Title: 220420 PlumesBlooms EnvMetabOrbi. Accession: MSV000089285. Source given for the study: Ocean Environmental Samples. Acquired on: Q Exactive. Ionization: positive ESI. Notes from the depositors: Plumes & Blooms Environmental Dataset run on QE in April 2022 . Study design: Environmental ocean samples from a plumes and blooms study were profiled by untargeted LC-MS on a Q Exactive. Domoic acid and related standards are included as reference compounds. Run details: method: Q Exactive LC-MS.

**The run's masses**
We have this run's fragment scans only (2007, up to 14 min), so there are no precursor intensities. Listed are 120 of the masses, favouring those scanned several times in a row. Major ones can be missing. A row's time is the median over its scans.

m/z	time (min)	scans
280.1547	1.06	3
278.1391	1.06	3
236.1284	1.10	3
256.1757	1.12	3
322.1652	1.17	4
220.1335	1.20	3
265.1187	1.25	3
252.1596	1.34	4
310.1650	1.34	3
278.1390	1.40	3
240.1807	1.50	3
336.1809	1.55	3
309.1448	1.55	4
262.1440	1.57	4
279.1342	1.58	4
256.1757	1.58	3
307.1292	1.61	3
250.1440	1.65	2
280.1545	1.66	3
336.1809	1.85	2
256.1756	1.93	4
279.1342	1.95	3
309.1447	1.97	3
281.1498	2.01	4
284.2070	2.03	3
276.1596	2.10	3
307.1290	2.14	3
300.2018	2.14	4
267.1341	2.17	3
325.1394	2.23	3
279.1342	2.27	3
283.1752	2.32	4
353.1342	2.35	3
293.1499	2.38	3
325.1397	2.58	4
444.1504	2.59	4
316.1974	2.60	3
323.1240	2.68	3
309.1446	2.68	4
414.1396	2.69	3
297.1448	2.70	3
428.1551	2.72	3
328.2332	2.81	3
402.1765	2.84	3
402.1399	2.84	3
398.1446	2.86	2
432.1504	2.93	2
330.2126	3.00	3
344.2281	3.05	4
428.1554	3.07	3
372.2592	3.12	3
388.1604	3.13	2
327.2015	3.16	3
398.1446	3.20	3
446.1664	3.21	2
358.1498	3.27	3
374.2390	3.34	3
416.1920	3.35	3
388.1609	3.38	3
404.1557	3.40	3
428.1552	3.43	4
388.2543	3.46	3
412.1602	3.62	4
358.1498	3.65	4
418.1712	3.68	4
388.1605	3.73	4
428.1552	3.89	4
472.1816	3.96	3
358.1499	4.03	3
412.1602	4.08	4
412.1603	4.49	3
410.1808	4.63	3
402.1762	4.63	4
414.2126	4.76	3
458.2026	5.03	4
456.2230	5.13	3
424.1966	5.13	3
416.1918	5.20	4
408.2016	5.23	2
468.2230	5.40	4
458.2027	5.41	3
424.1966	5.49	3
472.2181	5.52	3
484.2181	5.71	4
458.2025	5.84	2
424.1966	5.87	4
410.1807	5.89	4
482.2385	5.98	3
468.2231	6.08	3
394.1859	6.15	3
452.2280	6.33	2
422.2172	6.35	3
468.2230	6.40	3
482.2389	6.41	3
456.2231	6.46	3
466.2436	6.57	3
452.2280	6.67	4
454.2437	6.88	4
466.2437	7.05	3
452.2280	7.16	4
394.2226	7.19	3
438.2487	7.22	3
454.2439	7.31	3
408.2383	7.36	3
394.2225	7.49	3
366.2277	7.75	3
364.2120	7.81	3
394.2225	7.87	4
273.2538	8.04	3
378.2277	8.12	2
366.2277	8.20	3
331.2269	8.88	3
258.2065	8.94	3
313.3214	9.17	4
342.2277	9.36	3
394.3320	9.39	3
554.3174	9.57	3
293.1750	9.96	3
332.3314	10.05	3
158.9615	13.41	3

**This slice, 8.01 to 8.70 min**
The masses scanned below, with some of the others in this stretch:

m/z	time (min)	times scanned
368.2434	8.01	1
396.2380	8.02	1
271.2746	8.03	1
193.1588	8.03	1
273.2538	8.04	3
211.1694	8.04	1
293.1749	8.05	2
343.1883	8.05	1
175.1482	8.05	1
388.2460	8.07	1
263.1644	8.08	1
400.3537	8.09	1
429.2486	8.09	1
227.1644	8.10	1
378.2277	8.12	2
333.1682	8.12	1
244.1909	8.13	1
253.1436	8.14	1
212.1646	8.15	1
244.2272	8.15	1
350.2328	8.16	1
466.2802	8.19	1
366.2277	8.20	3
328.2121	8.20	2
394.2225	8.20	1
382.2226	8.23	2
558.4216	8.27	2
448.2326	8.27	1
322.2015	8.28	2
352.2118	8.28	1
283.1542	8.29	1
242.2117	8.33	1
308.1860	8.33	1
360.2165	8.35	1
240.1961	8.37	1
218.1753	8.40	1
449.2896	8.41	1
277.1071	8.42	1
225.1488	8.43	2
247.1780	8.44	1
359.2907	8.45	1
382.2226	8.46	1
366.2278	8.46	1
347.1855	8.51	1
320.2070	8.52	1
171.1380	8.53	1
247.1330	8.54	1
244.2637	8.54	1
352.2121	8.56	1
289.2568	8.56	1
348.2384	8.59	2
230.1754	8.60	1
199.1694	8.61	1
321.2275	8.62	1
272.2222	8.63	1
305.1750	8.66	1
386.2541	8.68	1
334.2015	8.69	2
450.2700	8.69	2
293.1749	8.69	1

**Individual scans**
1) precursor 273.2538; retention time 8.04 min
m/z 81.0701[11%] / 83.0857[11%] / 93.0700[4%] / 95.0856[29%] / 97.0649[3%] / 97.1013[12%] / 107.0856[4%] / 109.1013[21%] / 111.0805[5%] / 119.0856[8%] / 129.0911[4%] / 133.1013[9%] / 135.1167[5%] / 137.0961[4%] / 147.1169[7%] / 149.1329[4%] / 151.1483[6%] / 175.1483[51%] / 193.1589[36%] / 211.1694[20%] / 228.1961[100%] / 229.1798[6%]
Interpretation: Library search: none. Formula candidates: C15H33N2O2+, score 0.18. Precursor loses C2H7N to 228.1961. By mass alone: 151.1483 C11H19+, 109.1013 C8H13+, 97.1013 C7H13+, 95.0856 C7H11+, 83.0857 C6H11+, 81.0701 C6H9+.

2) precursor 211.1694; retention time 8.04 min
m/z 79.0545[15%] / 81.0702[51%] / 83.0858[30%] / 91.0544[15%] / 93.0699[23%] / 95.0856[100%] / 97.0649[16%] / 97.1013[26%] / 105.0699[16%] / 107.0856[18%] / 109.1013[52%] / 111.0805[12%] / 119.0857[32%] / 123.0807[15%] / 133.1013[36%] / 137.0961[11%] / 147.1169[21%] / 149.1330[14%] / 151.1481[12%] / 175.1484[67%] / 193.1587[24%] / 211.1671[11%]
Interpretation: Ion formula C13H23O2+; adduct and structure open.
Fragment ions:
- 79.0545: C6H7+ (loss of C7H16O2)
- 81.0702: C6H9+ (loss of C7H14O2)
- 83.0858: C6H11+ (loss of C7H12O2)
- 91.0544: C7H7+
- 93.0699: C7H9+ (loss of C6H14O2)
- 95.0856: C7H11+ (loss of C6H12O2)
- 97.0649: C6H9O+ (loss of C7H14O)
- 97.1013: C7H13+ (loss of C6H10O2)
- 105.0699: C8H9+
- 107.0856: C8H11+ (loss of C5H12O2)
- 109.1013: C8H13+ (loss of C5H10O2)
- 111.0805: C7H11O+ (loss of C6H12O)
- 123.0807: C8H11O+ (loss of C5H12O)
- 133.1013: C10H13+
- 137.0961: C9H13O+ (loss of C4H10O)
- 147.1169: C11H15+
- 149.1330: C11H17+ (loss of C2H6O2)
- 151.1481: C11H19+ (loss of C2H4O2)
- 175.1484: C13H19+ (loss of 2 H2O)
- 193.1587: C13H21O+ (loss of H2O)
- 211.1671: C13H23O2+ (precursor)

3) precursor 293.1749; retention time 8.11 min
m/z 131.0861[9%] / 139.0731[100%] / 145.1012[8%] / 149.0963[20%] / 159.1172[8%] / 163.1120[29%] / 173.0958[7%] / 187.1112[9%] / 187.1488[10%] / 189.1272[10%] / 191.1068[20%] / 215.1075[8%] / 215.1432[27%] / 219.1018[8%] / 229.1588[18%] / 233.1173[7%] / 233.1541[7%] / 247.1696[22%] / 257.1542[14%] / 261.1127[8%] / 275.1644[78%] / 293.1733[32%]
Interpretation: Ion formula probably C17H25O4+.
Fragment ions:
- 131.0861: C10H11+ (loss of C7H14O4)
- 145.1012: C11H13+ (loss of C6H12O4)
- 149.0963: C10H13O+ (loss of C7H12O3)
- 159.1172: C12H15+ (loss of C5H10O4)
- 163.1120: C11H15O+ (loss of C6H10O3)
- 173.0958: C12H13O+ (loss of C5H12O3)
- 187.1112: C13H15O+ (loss of C4H10O3)
- 187.1488: C14H19+ (loss of C3H6O4)
- 189.1272: C13H17O+ (loss of C4H8O3)
- 191.1068: C12H15O2+ (loss of C5H10O2)
- 215.1075: C14H15O2+
- 215.1432: C15H19O+ (loss of C2H6O3)
- 219.1018: C13H15O3+ (loss of C4H10O)
- 229.1588: C16H21O+ (loss of CH2O2 + H2O)
- 233.1173: C14H17O3+ (loss of C3H8O)
- 233.1541: C15H21O2+ (loss of C2H4O2)
- 247.1696: C16H23O2+ (loss of CH2O2)
- 257.1542: C17H21O2+ (loss of 2 H2O)
- 275.1644: C17H23O3+ (loss of H2O)
- 293.1733: C17H25O4+ (precursor)

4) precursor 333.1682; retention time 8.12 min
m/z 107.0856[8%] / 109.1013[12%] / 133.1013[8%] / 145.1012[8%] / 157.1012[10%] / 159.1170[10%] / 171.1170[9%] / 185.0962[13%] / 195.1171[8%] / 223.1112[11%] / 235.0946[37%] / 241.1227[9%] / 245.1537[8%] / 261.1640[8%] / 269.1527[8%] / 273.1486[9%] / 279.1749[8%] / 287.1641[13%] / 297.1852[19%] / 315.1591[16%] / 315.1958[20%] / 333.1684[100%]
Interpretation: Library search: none. No confident formula. Precursor loses CH2O2 + H2O to 269.1527. By mass alone: 171.1170 C13H15+, 159.1170 C12H15+, 157.1012 C12H13+, 145.1012 C11H13+, 133.1013 C10H13+, 109.1013 C8H13+, 107.0856 C8H11+.

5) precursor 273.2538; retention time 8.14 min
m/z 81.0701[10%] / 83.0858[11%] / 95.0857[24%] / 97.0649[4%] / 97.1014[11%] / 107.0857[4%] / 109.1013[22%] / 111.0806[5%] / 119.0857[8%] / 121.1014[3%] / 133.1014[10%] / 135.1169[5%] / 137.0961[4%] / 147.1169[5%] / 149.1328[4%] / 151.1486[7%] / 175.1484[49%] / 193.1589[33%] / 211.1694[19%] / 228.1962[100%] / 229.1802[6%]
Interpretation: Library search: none. Formula candidates: C15H33N2O2+, score 0.15. Precursor loses C2H7N to 228.1962. By mass alone: 151.1486 C11H19+, 109.1013 C8H13+, 97.1014 C7H13+, 95.0857 C7H11+, 83.0858 C6H11+, 81.0701 C6H9+.

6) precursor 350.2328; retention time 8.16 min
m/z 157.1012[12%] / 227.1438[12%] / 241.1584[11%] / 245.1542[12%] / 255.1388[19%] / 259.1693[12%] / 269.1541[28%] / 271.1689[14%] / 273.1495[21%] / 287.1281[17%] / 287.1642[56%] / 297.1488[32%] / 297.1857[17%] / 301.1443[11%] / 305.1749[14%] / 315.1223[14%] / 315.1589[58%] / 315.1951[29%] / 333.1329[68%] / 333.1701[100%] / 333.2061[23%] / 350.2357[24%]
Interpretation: Ion C20H32NO4+, likely [M+NH4]+ of C20H28O4; structure open.

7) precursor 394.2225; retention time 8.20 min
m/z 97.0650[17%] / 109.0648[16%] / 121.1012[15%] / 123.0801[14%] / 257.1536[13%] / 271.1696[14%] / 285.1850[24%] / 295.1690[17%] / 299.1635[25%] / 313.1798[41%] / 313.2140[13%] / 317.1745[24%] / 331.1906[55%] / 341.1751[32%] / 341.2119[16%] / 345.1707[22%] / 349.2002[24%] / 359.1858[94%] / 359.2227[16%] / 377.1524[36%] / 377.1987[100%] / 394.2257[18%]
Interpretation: Ion C21H32NO6+, likely [M+NH4]+ of C21H28O6; structure open.
Fragment ions:
- 97.0650: C6H9O+
- 109.0648: C7H9O+
- 121.1012: C9H13+
- 123.0801: C8H11O+
- 257.1536: C17H21O2+ (loss of C4H11NO4)
- 271.1696: C18H23O2+ (loss of C3H9NO4)
- 285.1850: C19H25O2+ (loss of C2H7NO4)
- 295.1690: C20H23O2+
- 313.1798: C20H25O3+
- 317.1745: C19H25O4+ (loss of C2H7NO2)
- 331.1906: C20H27O4+ (loss of CH5NO2)
- 341.1751: C21H25O4+ (loss of 2 H2O + NH3)
- 345.1707: C20H25O5+
- 359.1858: C21H27O5+ (loss of H2O + NH3)
- 394.2257: C21H32NO6+ (precursor)

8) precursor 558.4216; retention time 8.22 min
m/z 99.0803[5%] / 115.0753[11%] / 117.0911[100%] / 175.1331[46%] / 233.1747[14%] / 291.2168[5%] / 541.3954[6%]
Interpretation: [M+NH4]+ of C27H56O10; best candidate, uncertain: PPG (9), CC(O)COC(C)COC(C)COC(C)COC(C)COC(C)COC(C)COC(C)COC(C)CO. Class: Organooxygen compounds.
Fragment ions:
- 99.0803: C6H11O+
- 115.0753: C6H11O2+
- 117.0911: C6H13O2+
- 175.1331: C9H19O3+
- 233.1747: C12H25O4+
- 291.2168: C15H31O5+
- 541.3954: C27H57O10+ (loss of NH3)
Chance of each structure for C27H56O10 [M+NH4]+:
- PPG (9), CC(O)COC(C)COC(C)COC(C)COC(C)COC(C)COC(C)COC(C)COC(C)CO (67%)
- none of these (33%)

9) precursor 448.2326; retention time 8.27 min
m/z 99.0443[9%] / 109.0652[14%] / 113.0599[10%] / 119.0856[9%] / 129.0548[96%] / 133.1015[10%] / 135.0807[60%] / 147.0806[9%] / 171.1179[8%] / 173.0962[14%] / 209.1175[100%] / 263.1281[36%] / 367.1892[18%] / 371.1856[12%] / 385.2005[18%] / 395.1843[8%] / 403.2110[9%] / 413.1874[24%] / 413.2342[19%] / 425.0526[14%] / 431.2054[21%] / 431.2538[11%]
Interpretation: Ion C24H34NO7+, likely [M+NH4]+ of C24H30O7; structure open. Class: Benzene and substituted derivatives.
Fragment ions:
- 99.0443: C5H7O2+
- 109.0652: C7H9O+
- 113.0599: C6H9O2+
- 119.0856: C9H11+
- 129.0548: C6H9O3+
- 133.1015: C10H13+
- 135.0807: C9H11O+
- 147.0806: C10H11O+
- 171.1179: C13H15+
- 173.0962: C12H13O+
- 209.1175: C12H17O3+
- 263.1281: C15H19O4+ (loss of C9H15NO3)
- 371.1856: C22H27O5+ (loss of C2H7NO2)
- 385.2005: C23H29O5+ (loss of CH5NO2)
- 403.2110: C23H31O6+ (loss of CH3NO)
Chance of each structure for C24H30O7 [M+NH4]+:
- C=CC(=O)OCC(O)COc1ccc(C(C)(C)c2ccc(OCC(O)CO)cc2)cc1 (in silico) (16%)
- none of these (84%)

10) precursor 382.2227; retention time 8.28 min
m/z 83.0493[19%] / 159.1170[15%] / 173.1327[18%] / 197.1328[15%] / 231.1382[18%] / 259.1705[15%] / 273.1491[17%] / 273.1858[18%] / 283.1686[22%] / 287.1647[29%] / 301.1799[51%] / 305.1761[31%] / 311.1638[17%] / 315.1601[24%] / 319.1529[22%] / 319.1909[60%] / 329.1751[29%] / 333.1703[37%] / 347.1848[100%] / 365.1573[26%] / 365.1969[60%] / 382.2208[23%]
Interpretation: Ion C20H32NO6+, likely [M+NH4]+ of C20H28O6; structure open.
Fragment ions:
- 83.0493: C5H7O+
- 159.1170: C12H15+
- 173.1327: C13H17+
- 197.1328: C15H17+
- 231.1382: C15H19O2+ (loss of C5H13NO4)
- 259.1705: C17H23O2+ (loss of C3H9NO4)
- 273.1491: C17H21O3+
- 273.1858: C18H25O2+ (loss of C2H7NO4)
- 287.1647: C18H23O3+
- 301.1799: C19H25O3+
- 305.1761: C18H25O4+ (loss of C2H7NO2)
- 311.1638: C20H23O3+
- 315.1601: C19H23O4+
- 319.1909: C19H27O4+ (loss of CH5NO2)
- 329.1751: C20H25O4+ (loss of 2 H2O + NH3)
- 333.1703: C19H25O5+
- 347.1848: C20H27O5+ (loss of H2O + NH3)
- 365.1969: C20H29O6+ (loss of NH3)
- 382.2208: C20H32NO6+ (precursor)

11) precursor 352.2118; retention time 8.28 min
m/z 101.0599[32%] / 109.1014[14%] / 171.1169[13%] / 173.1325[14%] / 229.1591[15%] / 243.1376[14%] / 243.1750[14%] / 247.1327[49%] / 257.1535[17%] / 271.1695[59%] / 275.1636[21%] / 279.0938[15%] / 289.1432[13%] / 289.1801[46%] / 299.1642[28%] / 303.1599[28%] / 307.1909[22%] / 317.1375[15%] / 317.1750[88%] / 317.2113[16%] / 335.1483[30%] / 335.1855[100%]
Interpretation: Ion C19H30NO5+, likely [M+NH4]+ of C19H26O5; structure open.
Fragment ions:
- 101.0599: C5H9O2+
- 109.1014: C8H13+
- 171.1169: C13H15+ (loss of C6H15NO5)
- 173.1325: C13H17+ (loss of C6H13NO5)
- 229.1591: C16H21O+ (loss of C3H9NO4)
- 243.1376: C16H19O2+
- 243.1750: C17H23O+ (loss of C2H7NO4)
- 247.1327: C15H19O3+ (loss of C4H11NO2)
- 257.1535: C17H21O2+
- 271.1695: C18H23O2+
- 275.1636: C17H23O3+ (loss of C2H7NO2)
- 289.1432: C17H21O4+
- 289.1801: C18H25O3+ (loss of CH5NO2)
- 299.1642: C19H23O3+ (loss of 2 H2O + NH3)
- 303.1599: C18H23O4+
- 307.1909: C18H27O4+ (loss of CH3NO)
- 317.1750: C19H25O4+ (loss of H2O + NH3)
- 335.1855: C19H27O5+ (loss of NH3)

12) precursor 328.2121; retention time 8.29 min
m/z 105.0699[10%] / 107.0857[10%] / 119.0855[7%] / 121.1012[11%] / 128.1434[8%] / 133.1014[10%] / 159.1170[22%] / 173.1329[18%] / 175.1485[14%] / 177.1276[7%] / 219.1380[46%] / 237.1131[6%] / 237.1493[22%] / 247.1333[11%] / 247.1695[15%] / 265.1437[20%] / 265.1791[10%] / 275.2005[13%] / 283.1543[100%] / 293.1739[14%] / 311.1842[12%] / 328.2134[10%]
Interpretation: Ion formula C17H30NO5+; adduct and structure open.
Fragment ions:
- 105.0699: C8H9+
- 107.0857: C8H11+
- 119.0855: C9H11+
- 121.1012: C9H13+
- 133.1014: C10H13+ (loss of C7H17NO5)
- 159.1170: C12H15+
- 173.1329: C13H17+
- 175.1485: C13H19+ (loss of C4H11NO5)
- 177.1276: C12H17O+ (loss of C5H13NO4)
- 219.1380: C14H19O2+
- 237.1493: C14H21O3+ (loss of C3H9NO2)
- 247.1333: C15H19O3+
- 247.1695: C16H23O2+
- 265.1437: C15H21O4+
- 283.1543: C15H23O5+ (loss of C2H7N)
- 328.2134: C17H30NO5+ (precursor)

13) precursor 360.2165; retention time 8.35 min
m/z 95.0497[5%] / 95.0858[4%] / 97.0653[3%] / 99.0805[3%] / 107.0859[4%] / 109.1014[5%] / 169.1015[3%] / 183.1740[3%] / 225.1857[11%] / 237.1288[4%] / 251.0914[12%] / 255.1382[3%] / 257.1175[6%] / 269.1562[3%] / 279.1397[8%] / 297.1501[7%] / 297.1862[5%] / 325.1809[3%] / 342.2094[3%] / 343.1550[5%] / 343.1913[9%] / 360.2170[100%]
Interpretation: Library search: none. No confident formula. Precursor loses NH3 to 343.1913. By mass alone: 169.1015 C13H13+, 109.1014 C8H13+, 107.0859 C8H11+, 99.0805 C6H11O+, 97.0653 C6H9O+, 95.0858 C7H11+, 95.0497 C6H7O+.

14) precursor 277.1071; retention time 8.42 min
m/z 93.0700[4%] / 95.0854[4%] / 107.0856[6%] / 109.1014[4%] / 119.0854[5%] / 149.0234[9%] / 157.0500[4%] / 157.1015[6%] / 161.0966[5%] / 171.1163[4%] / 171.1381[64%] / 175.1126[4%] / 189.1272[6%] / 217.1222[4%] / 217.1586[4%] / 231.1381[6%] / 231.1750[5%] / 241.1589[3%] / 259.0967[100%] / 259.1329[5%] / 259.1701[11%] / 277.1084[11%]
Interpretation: Ion C15H17O5+, likely [M+H]+ of C15H16O5; structure open.
Fragment ions:
- 107.0856: C8H11+ (loss of C7H6O5)
- 109.1014: C8H13+ (loss of C7H4O5)
- 119.0854: C9H11+ (loss of C6H6O5)
- 149.0234: C8H5O3+ (loss of C7H12O2)
- 157.1015: C12H13+ (loss of C3H4O5)
- 161.0966: C11H13O+ (loss of C4H4O4)
- 189.1272: C13H17O+ (loss of C2O4)
- 259.0967: C15H15O4+ (loss of H2O)
- 277.1084: C15H17O5+ (precursor)

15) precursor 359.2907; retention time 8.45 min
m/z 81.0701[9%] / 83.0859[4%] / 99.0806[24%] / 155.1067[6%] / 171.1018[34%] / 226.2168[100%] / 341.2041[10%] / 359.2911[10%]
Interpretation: Ion C19H39N2O4+, likely [M+H]+ of C19H38N2O4; structure open.
Fragment ions:
- 81.0701: C6H9+
- 83.0859: C6H11+
- 99.0806: C6H11O+
- 155.1067: C9H15O2+
- 171.1018: C9H15O3+ (loss of C10H24N2O)
- 226.2168: C14H28NO+ (loss of C5H11NO3)
- 359.2911: C19H39N2O4+ (precursor)

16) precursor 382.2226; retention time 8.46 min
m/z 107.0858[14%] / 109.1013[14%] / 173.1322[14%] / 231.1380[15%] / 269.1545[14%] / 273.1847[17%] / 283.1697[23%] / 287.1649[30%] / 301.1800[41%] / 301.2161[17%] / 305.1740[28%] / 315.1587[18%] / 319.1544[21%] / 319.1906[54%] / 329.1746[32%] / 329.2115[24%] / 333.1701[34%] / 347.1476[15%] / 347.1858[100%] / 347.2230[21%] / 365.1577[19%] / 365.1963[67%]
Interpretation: Ion C20H32NO6+, likely [M+NH4]+ of C20H28O6; structure open.
Fragment ions:
- 107.0858: C8H11+
- 109.1013: C8H13+
- 173.1322: C13H17+
- 231.1380: C15H19O2+ (loss of C5H13NO4)
- 269.1545: C18H21O2+
- 273.1847: C18H25O2+ (loss of C2H7NO4)
- 283.1697: C19H23O2+
- 287.1649: C18H23O3+
- 301.1800: C19H25O3+
- 315.1587: C19H23O4+
- 319.1544: C18H23O5+
- 319.1906: C19H27O4+ (loss of CH5NO2)
- 329.1746: C20H25O4+ (loss of 2 H2O + NH3)
- 333.1701: C19H25O5+
- 347.1858: C20H27O5+ (loss of H2O + NH3)
- 365.1963: C20H29O6+ (loss of NH3)

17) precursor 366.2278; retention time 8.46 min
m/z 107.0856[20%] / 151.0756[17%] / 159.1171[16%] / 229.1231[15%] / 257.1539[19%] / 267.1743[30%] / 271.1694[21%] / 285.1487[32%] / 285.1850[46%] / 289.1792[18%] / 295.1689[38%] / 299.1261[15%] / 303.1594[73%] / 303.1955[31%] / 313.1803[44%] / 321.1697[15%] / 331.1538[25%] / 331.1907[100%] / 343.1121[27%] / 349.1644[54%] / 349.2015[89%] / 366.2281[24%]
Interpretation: Ion C20H32NO5+, likely [M+NH4]+ of C20H28O5; structure open.
Fragment ions:
- 107.0856: C8H11+
- 151.0756: C9H11O2+
- 159.1171: C12H15+
- 257.1539: C17H21O2+
- 267.1743: C19H23O+
- 271.1694: C18H23O2+
- 285.1487: C18H21O3+
- 285.1850: C19H25O2+
- 289.1792: C18H25O3+ (loss of C2H7NO2)
- 295.1689: C20H23O2+
- 303.1594: C18H23O4+
- 303.1955: C19H27O3+ (loss of CH5NO2)
- 313.1803: C20H25O3+ (loss of 2 H2O + NH3)
- 321.1697: C18H25O5+ (loss of C2H7N)
- 331.1907: C20H27O4+ (loss of H2O + NH3)
- 349.2015: C20H29O5+ (loss of NH3)
- 366.2281: C20H32NO5+ (precursor)

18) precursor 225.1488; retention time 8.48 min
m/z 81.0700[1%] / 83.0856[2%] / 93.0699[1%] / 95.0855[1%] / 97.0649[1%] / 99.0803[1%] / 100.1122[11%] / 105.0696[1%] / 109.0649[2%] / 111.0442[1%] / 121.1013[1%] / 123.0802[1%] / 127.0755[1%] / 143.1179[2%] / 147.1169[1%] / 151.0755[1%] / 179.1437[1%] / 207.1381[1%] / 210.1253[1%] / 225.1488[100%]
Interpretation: Ion C13H21O3+, likely [M+H]+ of C13H20O3; structure open.

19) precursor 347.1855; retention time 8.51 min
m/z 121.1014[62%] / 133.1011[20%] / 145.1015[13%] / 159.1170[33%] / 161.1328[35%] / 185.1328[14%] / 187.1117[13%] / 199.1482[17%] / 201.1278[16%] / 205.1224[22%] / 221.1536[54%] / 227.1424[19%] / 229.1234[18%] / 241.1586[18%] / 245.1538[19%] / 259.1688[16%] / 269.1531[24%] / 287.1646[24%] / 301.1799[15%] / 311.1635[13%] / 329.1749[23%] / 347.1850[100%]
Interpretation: Ion formula C20H27O5+; adduct and structure open.
Fragment ions:
- 121.1014: C9H13+
- 133.1011: C10H13+
- 145.1015: C11H13+
- 159.1170: C12H15+ (loss of C8H12O5)
- 161.1328: C12H17+ (loss of C8H10O5)
- 185.1328: C14H17+ (loss of C6H10O5)
- 187.1117: C13H15O+ (loss of C7H12O4)
- 199.1482: C15H19+ (loss of C5H8O5)
- 201.1278: C14H17O+ (loss of C6H10O4)
- 205.1224: C13H17O2+ (loss of C7H10O3)
- 221.1536: C14H21O2+ (loss of C6H6O3)
- 227.1424: C16H19O+ (loss of C4H8O4)
- 229.1234: C15H17O2+ (loss of C5H10O3)
- 241.1586: C17H21O+ (loss of C3H6O4)
- 245.1538: C16H21O2+ (loss of C4H6O3)
- 259.1688: C17H23O2+ (loss of C3H4O3)
- 269.1531: C18H21O2+ (loss of C2H6O3)
- 287.1646: C18H23O3+ (loss of C2H4O2)
- 301.1799: C19H25O3+ (loss of CH2O2)
- 329.1749: C20H25O4+ (loss of H2O)
- 347.1850: C20H27O5+ (precursor)

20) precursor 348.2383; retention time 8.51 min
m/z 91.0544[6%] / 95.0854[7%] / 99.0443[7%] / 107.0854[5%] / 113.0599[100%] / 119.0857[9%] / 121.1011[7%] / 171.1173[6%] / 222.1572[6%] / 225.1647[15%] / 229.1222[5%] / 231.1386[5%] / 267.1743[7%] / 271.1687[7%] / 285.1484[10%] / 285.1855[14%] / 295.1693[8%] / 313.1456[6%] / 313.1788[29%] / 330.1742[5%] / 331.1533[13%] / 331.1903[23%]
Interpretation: Ion formula probably C17H34NO6+. Another ion of the same compound would help confirm this.

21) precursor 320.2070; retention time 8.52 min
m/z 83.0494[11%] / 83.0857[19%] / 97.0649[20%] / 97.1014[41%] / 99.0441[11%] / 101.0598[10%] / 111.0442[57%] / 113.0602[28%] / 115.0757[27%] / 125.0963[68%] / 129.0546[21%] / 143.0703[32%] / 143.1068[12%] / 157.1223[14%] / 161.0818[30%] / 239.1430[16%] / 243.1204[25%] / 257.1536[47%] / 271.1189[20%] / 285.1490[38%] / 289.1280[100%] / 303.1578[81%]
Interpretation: Ion C15H30NO6+, likely [M+NH4]+ of C15H26O6; structure open. A better scan would help confirm this.
Fragment ions:
- 83.0494: C5H7O+
- 83.0857: C6H11+
- 97.0649: C6H9O+
- 97.1014: C7H13+
- 99.0441: C5H7O2+
- 101.0598: C5H9O2+
- 111.0442: C6H7O2+
- 113.0602: C6H9O2+
- 115.0757: C6H11O2+
- 125.0963: C8H13O+ (loss of C7H17NO5)
- 129.0546: C6H9O3+ (loss of C9H21NO3)
- 143.0703: C7H11O3+ (loss of C8H19NO3)
- 143.1068: C8H15O2+ (loss of C7H15NO4)
- 157.1223: C9H17O2+ (loss of C6H13NO4)
- 161.0818: C7H13O4+ (loss of C8H17NO2)

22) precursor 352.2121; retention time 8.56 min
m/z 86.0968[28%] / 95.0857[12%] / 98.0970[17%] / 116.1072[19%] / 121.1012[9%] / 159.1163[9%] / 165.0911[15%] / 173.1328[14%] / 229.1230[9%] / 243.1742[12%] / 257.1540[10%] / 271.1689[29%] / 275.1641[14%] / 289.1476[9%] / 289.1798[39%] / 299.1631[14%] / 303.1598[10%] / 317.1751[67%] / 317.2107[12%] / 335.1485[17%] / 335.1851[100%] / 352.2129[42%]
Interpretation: Ion formula C19H30NO5+; adduct and structure open.
Fragment ions:
- 95.0857: C7H11+
- 121.1012: C9H13+
- 159.1163: C12H15+ (loss of C7H15NO5)
- 165.0911: C10H13O2+ (loss of C9H17NO3)
- 173.1328: C13H17+ (loss of C6H13NO5)
- 243.1742: C17H23O+ (loss of C2H7NO4)
- 257.1540: C17H21O2+
- 271.1689: C18H23O2+
- 275.1641: C17H23O3+ (loss of C2H7NO2)
- 289.1798: C18H25O3+ (loss of CH5NO2)
- 303.1598: C18H23O4+
- 317.1751: C19H25O4+ (loss of H2O + NH3)
- 335.1851: C19H27O5+ (loss of NH3)
- 352.2129: C19H30NO5+ (precursor)

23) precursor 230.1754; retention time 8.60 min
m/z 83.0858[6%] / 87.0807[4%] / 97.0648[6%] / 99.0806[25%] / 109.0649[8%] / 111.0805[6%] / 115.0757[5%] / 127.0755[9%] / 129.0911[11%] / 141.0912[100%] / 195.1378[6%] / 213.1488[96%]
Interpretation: Ion C12H24NO3+, likely [M+NH4]+ of C12H20O3; structure open.
Fragment ions:
- 83.0858: C6H11+ (loss of C6H13NO3)
- 87.0807: C5H11O+ (loss of C7H13NO2)
- 97.0648: C6H9O+ (loss of C6H15NO2)
- 99.0806: C6H11O+ (loss of C6H13NO2)
- 109.0649: C7H9O+
- 111.0805: C7H11O+ (loss of C5H13NO2)
- 115.0757: C6H11O2+ (loss of C6H13NO)
- 127.0755: C7H11O2+ (loss of C5H13NO)
- 129.0911: C7H13O2+ (loss of C5H11NO)
- 141.0912: C8H13O2+ (loss of C4H11NO)
- 195.1378: C12H19O2+ (loss of H2O + NH3)
- 213.1488: C12H21O3+ (loss of NH3)

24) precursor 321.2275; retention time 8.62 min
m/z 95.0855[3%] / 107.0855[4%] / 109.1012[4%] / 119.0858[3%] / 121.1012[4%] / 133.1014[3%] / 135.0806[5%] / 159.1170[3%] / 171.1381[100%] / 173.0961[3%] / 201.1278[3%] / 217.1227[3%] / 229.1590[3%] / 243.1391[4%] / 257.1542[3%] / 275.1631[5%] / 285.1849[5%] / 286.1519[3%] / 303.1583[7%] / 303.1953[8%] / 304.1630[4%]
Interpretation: Ion C16H33O6+, likely [M+H]+ of C16H32O6; structure open.
Fragment ions:
- 107.0855: C8H11+
- 109.1012: C8H13+
- 121.1012: C9H13+
- 135.0806: C9H11O+
- 171.1381: C10H19O2+ (loss of C6H14O4)
Chance of each structure for C16H32O6 [M+H]+:
- 2-[2-[2-(2-hydroxyethoxy)ethoxy]ethoxy]ethyl octanoate, CCCCCCCC(=O)OCCOCCOCCOCCO (15%)
- CCCCC(CC)C(=O)OCCOCCOCCOCCO (8%)
- none of these (77%)

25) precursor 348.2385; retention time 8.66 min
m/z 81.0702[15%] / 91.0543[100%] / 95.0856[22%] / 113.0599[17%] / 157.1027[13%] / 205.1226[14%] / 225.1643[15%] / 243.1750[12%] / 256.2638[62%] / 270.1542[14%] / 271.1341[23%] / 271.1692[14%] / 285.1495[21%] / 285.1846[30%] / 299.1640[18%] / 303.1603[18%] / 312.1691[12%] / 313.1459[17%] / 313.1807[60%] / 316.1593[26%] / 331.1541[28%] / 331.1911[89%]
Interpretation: Ion formula probably C17H34NO6+.

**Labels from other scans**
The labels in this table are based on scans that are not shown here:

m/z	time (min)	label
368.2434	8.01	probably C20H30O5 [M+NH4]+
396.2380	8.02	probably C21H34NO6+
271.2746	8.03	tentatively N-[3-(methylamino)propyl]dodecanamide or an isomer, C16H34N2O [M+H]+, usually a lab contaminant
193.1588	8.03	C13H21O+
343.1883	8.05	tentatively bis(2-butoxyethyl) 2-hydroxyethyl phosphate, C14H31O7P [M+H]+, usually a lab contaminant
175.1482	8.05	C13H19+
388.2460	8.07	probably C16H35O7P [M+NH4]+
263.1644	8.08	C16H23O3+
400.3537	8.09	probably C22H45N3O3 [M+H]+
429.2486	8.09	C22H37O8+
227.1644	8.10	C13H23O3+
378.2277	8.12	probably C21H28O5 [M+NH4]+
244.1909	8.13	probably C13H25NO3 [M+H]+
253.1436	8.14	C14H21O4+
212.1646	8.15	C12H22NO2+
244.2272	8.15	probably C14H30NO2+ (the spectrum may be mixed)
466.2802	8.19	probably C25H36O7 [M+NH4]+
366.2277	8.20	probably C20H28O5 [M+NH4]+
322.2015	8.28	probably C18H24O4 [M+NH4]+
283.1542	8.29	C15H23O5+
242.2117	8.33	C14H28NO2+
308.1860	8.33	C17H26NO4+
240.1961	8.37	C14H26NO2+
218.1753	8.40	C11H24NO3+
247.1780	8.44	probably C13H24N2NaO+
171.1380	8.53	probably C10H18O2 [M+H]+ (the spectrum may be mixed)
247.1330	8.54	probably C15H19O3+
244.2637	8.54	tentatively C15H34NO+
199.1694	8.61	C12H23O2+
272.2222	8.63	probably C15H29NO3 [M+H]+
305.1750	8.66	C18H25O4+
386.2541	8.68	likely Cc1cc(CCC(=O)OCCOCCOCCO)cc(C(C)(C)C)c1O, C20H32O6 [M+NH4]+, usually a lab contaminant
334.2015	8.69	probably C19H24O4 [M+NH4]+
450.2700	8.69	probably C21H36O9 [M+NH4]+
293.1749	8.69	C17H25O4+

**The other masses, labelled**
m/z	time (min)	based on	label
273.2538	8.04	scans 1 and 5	unknown
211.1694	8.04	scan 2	C13H23O2+
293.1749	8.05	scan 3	tentatively C17H25O4+
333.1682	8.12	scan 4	unknown
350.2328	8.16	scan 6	probably C20H28O4 [M+NH4]+
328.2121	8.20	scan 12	C17H30NO5+
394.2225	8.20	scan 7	probably C21H28O6 [M+NH4]+
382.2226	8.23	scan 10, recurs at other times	probably C20H28O6 [M+NH4]+ (perhaps background, or a peak's tail)
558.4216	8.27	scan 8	tentatively PPG (9), C27H56O10 [M+NH4]+, usually a lab contaminant
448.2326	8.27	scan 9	probably C24H30O7 [M+NH4]+
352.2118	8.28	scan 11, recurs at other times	probably C19H26O5 [M+NH4]+ (perhaps background, or a peak's tail)
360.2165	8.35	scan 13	unknown
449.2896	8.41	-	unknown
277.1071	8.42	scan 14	probably C15H16O5 [M+H]+
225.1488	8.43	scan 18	probably C13H20O3 [M+H]+
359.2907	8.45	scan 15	probably C19H38N2O4 [M+H]+
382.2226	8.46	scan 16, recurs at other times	probably C20H28O6 [M+NH4]+ (perhaps background, or a peak's tail)
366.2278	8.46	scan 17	probably C20H28O5 [M+NH4]+
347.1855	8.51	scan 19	C20H27O5+
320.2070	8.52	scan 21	probably C15H26O6 [M+NH4]+
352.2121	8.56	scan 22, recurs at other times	C19H30NO5+ (perhaps background, or a peak's tail)
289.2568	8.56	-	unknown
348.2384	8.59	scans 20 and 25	tentatively C17H34NO6+
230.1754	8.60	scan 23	probably C12H20O3 [M+NH4]+
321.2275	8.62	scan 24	probably C16H32O6 [M+H]+